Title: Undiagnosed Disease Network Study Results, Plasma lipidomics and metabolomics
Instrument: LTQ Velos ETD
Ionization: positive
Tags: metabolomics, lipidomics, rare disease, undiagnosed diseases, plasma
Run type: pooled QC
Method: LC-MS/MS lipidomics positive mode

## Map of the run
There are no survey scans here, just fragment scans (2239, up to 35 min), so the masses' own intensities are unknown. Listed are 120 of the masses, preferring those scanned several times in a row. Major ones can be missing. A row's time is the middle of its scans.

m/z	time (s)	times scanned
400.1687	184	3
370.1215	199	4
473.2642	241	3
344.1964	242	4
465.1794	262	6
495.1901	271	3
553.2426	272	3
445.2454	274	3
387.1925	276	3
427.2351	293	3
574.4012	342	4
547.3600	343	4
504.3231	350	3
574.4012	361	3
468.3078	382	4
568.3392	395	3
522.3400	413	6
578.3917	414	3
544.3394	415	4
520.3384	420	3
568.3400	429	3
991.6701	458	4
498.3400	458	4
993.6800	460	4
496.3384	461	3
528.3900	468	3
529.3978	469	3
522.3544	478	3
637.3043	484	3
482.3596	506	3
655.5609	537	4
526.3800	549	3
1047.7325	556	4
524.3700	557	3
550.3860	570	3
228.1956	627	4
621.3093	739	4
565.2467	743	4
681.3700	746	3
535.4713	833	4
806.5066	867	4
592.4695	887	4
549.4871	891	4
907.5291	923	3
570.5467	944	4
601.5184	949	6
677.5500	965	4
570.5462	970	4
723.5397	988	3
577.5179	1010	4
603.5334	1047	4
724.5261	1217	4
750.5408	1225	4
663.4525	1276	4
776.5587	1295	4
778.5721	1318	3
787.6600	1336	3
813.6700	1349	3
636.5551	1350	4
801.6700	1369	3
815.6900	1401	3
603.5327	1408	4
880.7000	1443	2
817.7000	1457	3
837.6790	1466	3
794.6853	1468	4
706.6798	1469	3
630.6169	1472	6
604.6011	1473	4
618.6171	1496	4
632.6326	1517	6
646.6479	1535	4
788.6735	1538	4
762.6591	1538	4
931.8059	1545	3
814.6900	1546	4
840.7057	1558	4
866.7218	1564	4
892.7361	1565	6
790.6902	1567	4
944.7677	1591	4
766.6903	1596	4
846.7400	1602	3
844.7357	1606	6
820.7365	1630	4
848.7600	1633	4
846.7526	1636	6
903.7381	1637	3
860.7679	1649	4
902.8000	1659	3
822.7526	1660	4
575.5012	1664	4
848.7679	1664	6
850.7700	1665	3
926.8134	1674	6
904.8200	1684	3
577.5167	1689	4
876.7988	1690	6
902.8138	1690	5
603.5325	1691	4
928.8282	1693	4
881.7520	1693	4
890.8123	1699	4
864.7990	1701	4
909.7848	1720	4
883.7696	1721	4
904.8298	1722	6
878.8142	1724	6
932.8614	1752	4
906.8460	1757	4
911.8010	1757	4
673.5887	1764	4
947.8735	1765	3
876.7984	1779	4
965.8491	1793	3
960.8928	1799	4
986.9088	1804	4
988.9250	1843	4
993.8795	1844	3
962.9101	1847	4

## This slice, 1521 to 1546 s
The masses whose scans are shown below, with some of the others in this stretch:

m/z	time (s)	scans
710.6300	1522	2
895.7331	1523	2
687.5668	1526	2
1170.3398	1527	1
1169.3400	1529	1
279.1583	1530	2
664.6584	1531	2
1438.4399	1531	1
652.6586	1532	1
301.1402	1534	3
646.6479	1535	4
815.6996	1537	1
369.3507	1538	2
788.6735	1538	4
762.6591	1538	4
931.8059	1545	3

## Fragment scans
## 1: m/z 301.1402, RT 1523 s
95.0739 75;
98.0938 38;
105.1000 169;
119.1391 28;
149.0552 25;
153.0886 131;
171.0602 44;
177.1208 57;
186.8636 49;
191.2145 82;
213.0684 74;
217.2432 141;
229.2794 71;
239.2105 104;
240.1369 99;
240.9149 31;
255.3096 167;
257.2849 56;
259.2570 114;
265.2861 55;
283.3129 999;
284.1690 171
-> Tentative composition C16H22NaO4+. This scan alone may not settle the call. Much of the strong signal is not assigned to this ion.

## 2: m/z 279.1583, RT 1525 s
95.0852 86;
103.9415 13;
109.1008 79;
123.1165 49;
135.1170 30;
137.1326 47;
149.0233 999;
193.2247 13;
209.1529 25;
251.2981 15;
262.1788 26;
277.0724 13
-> [M+H]+ of C16H22O4; a weak lead is Dibutyl phthalate, CCCCOC(=O)c1ccccc1C(=O)OCCCC or something close to it.
Peak assignments:
95.0852 = C7H11+
109.1008 = C8H13+
123.1165 = C9H15+
137.1326 = C10H17+
149.0233 = C8H5O3+

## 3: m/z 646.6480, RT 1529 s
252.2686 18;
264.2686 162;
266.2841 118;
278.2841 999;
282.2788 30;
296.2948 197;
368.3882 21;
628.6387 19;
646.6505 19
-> Ion formula C43H84NO2+; adduct and structure open.
Peak assignments:
264.2686 = C18H34N+
266.2841 = C18H36N+
278.2841 = C19H36N+
296.2948 = C19H38NO+
646.6505 = C43H84NO2+ precursor

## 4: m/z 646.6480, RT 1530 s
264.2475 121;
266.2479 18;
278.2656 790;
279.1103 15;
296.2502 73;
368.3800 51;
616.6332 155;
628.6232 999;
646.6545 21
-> Ion formula C43H84NO2+; adduct and structure open. This scan alone may not settle the call. Much of the strong signal is not assigned to this ion.

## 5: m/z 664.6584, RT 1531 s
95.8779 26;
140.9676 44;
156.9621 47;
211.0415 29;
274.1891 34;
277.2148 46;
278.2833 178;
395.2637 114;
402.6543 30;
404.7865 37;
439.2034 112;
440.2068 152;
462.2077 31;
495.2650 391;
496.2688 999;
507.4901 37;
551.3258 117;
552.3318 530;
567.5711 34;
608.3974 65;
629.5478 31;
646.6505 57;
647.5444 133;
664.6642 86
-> Tentative composition C43H86NO3+. Much of the strong signal is not assigned to this ion.

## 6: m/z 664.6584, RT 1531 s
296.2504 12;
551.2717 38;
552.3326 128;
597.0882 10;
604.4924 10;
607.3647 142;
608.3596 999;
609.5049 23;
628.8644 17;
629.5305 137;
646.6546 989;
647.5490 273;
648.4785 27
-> Ion formula C43H86NO3+; adduct and structure open. This scan alone may not settle the call. Much of the strong signal is not assigned to this ion.

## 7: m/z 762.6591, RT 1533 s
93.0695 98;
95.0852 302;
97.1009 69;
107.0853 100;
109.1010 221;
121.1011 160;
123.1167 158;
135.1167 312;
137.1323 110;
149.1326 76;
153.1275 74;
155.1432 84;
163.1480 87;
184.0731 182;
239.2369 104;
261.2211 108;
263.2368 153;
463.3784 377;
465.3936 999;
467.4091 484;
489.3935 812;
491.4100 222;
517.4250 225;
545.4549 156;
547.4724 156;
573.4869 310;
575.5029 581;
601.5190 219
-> Lipid: TG 44:3 (C47H84O6, [M+NH4]+).
Peak assignments:
93.0695 = C7H9+
95.0852 = C7H11+
97.1009 = C7H13+
107.0853 = C8H11+
109.1010 = C8H13+
121.1011 = C9H13+
123.1167 = C9H15+
135.1167 = C10H15+
137.1323 = C10H17+
149.1326 = C11H17+
153.1275 = C10H17O+
155.1432 = C10H19O+
163.1480 = C12H19+
239.2369 = C16H31O+
261.2211 = C18H29O+
263.2368 = C18H31O+
463.3784 = C29H51O4+
465.3936 = C29H53O4+
467.4091 = C29H55O4+
489.3935 = C31H53O4+
491.4100 = C31H55O4+
517.4250 = C33H57O4+
545.4549 = C35H61O4+
547.4724 = C35H63O4+
573.4869 = C37H65O4+
575.5029 = C37H67O4+
601.5190 = C39H69O4+

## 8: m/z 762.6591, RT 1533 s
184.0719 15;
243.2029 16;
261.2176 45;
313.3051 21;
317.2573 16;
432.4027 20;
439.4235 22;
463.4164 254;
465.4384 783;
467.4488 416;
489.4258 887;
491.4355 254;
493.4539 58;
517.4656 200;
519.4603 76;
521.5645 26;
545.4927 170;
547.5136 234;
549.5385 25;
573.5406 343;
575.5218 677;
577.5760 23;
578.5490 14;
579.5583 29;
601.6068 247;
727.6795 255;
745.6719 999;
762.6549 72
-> Tentative composition C47H88NO6+. This scan alone may not settle the call.

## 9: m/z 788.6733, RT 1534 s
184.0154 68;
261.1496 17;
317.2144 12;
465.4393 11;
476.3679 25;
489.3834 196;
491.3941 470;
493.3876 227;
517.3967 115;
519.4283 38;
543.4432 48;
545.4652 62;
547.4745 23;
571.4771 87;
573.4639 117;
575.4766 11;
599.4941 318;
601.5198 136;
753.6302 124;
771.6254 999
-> Ion formula C49H90NO6+; adduct and structure open. This scan alone may not settle the call.

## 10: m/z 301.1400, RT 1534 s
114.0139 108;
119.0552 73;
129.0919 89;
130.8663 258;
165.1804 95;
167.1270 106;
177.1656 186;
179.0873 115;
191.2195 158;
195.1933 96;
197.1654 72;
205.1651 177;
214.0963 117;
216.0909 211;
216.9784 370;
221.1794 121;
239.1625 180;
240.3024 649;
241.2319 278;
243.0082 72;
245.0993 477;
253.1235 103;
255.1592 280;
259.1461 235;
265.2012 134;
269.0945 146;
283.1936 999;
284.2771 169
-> Tentative composition C16H22NaO4+. This scan alone may not settle the call. Much of the strong signal is not assigned to this ion.

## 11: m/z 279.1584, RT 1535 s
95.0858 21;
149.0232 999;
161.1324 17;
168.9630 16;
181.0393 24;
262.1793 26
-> C16H23O4+; most likely C16H22O4 as [M+H]+. No structure assigned. Likely class: Benzene and substituted derivatives.
Peak assignments:
149.0232 = C8H5O3+

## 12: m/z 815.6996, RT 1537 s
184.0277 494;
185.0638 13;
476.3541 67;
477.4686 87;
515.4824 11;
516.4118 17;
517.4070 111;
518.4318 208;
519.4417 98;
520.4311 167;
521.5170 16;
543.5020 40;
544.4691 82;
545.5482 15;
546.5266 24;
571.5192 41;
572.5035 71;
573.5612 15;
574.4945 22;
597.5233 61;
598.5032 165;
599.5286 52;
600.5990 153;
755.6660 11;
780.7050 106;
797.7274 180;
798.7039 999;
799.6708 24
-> Tentative composition C47H96N2O6P+. This scan alone may not settle the call.

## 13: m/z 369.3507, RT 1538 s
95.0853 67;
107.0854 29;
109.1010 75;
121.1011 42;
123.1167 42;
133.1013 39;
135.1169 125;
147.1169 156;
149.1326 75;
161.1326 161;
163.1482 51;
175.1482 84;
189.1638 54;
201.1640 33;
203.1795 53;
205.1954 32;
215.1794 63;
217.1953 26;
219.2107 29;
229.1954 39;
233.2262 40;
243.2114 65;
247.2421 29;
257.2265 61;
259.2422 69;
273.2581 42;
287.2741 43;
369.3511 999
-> Ion formula C27H45+; adduct and structure open.
Peak assignments:
95.0853 = C7H11+
107.0854 = C8H11+
109.1010 = C8H13+
121.1011 = C9H13+
123.1167 = C9H15+
133.1013 = C10H13+
135.1169 = C10H15+
147.1169 = C11H15+
149.1326 = C11H17+
161.1326 = C12H17+
163.1482 = C12H19+
175.1482 = C13H19+
189.1638 = C14H21+
201.1640 = C15H21+
203.1795 = C15H23+
205.1954 = C15H25+
215.1794 = C16H23+
217.1953 = C16H25+
219.2107 = C16H27+
229.1954 = C17H25+
233.2262 = C17H29+
243.2114 = C18H27+
247.2421 = C18H31+
257.2265 = C19H29+
259.2422 = C19H31+
273.2581 = C20H33+ loss of C7H12
287.2741 = C21H35+ loss of C6H10
369.3511 = C27H45+ precursor

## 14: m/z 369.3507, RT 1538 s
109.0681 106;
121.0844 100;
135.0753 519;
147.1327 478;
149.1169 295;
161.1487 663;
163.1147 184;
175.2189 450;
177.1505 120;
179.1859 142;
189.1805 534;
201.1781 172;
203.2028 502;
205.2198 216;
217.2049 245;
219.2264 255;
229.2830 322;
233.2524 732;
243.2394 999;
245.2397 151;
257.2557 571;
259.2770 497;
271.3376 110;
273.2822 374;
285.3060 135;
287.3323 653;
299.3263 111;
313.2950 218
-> Ion formula C27H45+; adduct and structure open. This scan alone may not settle the call. Much of the strong signal is not assigned to this ion.

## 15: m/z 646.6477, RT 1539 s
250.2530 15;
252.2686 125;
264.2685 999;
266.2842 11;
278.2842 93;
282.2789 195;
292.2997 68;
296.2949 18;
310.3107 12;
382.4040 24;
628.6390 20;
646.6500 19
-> The fragments point to ceramide: Cer 18:1;O2/25:0, C43H85NO3, [M+H-H2O]+. Double-bond positions are not determined.
Peak assignments:
252.2686 = C17H34N+
264.2685 = C18H34N+
278.2842 = C19H36N+
282.2789 = C18H36NO+
292.2997 = C20H38N+
646.6500 = C43H84NO2+ precursor

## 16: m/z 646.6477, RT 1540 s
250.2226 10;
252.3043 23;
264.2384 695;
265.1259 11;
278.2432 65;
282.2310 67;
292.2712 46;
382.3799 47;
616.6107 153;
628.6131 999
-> Probably Cer 43:1;O2, C43H85NO3, as [M+H-H2O]+. This scan alone may not settle the call.
Peak assignments:
628.6131 = C43H80O2+•

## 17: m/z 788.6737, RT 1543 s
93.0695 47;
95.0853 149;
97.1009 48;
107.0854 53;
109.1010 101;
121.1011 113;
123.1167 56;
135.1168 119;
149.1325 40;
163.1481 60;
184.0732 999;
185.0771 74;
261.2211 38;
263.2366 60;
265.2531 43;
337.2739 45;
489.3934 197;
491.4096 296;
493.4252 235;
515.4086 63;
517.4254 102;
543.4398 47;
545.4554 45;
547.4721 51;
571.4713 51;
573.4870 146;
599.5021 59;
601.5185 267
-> Lipid: TG 46:4 (C49H86O6, [M+NH4]+).
Peak assignments:
93.0695 = C7H9+
95.0853 = C7H11+
97.1009 = C7H13+
107.0854 = C8H11+
109.1010 = C8H13+
121.1011 = C9H13+
123.1167 = C9H15+
135.1168 = C10H15+
163.1481 = C12H19+
263.2366 = C18H31O+
265.2531 = C18H33O+
337.2739 = C21H37O3+
489.3934 = C31H53O4+
491.4096 = C31H55O4+
493.4252 = C31H57O4+
515.4086 = C33H55O4+
517.4254 = C33H57O4+
543.4398 = C35H59O4+
545.4554 = C35H61O4+
547.4721 = C35H63O4+
571.4713 = C37H63O4+
573.4870 = C37H65O4+
599.5021 = C39H67O4+
601.5185 = C39H69O4+

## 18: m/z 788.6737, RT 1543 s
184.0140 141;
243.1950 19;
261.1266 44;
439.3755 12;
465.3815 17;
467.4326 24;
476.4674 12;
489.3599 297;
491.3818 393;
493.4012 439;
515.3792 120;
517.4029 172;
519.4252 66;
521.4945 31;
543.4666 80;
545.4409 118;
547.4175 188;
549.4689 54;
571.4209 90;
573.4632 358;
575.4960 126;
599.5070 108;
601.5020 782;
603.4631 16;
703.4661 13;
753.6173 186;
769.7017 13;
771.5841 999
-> Tentative composition C49H90NO6+. Much of the strong signal is not assigned to this ion.

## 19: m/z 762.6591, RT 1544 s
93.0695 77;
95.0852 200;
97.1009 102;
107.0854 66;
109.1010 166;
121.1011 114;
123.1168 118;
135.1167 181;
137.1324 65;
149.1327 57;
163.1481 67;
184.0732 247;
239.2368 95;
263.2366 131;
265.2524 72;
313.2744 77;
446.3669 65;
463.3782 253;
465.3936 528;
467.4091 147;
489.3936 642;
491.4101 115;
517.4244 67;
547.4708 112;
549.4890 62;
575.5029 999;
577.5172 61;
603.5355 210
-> [M+NH4]+ of TG 44:3, C47H84O6 (rule-based lipid annotation).
Peak assignments:
93.0695 = C7H9+
95.0852 = C7H11+
97.1009 = C7H13+
107.0854 = C8H11+
109.1010 = C8H13+
121.1011 = C9H13+
123.1168 = C9H15+
135.1167 = C10H15+
137.1324 = C10H17+
149.1327 = C11H17+
163.1481 = C12H19+
239.2368 = C16H31O+
263.2366 = C18H31O+
265.2524 = C18H33O+
313.2744 = C19H37O3+
463.3782 = C29H51O4+
465.3936 = C29H53O4+
467.4091 = C29H55O4+
489.3936 = C31H53O4+
491.4101 = C31H55O4+
517.4244 = C33H57O4+
547.4708 = C35H63O4+
549.4890 = C35H65O4+
575.5029 = C37H67O4+
577.5172 = C37H69O4+
603.5355 = C39H71O4+

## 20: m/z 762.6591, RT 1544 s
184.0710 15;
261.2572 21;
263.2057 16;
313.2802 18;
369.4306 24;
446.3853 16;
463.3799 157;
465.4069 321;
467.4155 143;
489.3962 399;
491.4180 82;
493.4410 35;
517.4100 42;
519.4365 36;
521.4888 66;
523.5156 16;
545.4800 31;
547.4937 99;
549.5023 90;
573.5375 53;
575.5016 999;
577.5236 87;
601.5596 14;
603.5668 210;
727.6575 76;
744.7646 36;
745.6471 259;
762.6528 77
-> Tentative composition C47H88NO6+.

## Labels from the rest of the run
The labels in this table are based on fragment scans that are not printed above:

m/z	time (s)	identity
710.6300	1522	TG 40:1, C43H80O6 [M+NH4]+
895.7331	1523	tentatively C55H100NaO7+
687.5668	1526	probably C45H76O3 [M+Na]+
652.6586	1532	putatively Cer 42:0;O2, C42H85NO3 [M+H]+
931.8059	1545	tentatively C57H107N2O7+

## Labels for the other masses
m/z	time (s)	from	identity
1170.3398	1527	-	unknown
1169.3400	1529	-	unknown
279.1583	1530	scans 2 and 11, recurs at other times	tentatively Dibutyl phthalate or an isomer, C16H22O4 [M+H]+, usually a lab contaminant (perhaps background, or a peak's tail)
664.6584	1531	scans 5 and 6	tentatively C43H86NO3+ (the spectrum may be mixed)
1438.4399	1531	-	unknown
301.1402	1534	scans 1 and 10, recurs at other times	tentatively C16H22NaO4+ (the spectrum may be mixed) (perhaps background, or a peak's tail)
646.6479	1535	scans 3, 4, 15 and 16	Cer 18:1;O2/25:0, C43H85NO3 [M+H-H2O]+
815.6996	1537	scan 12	tentatively C47H96N2O6P+
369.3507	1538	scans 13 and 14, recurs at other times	C27H45+ (perhaps background, or a peak's tail)
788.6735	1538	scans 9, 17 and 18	TG 46:4, C49H86O6 [M+NH4]+
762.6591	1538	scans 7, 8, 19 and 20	TG 44:3, C47H84O6 [M+NH4]+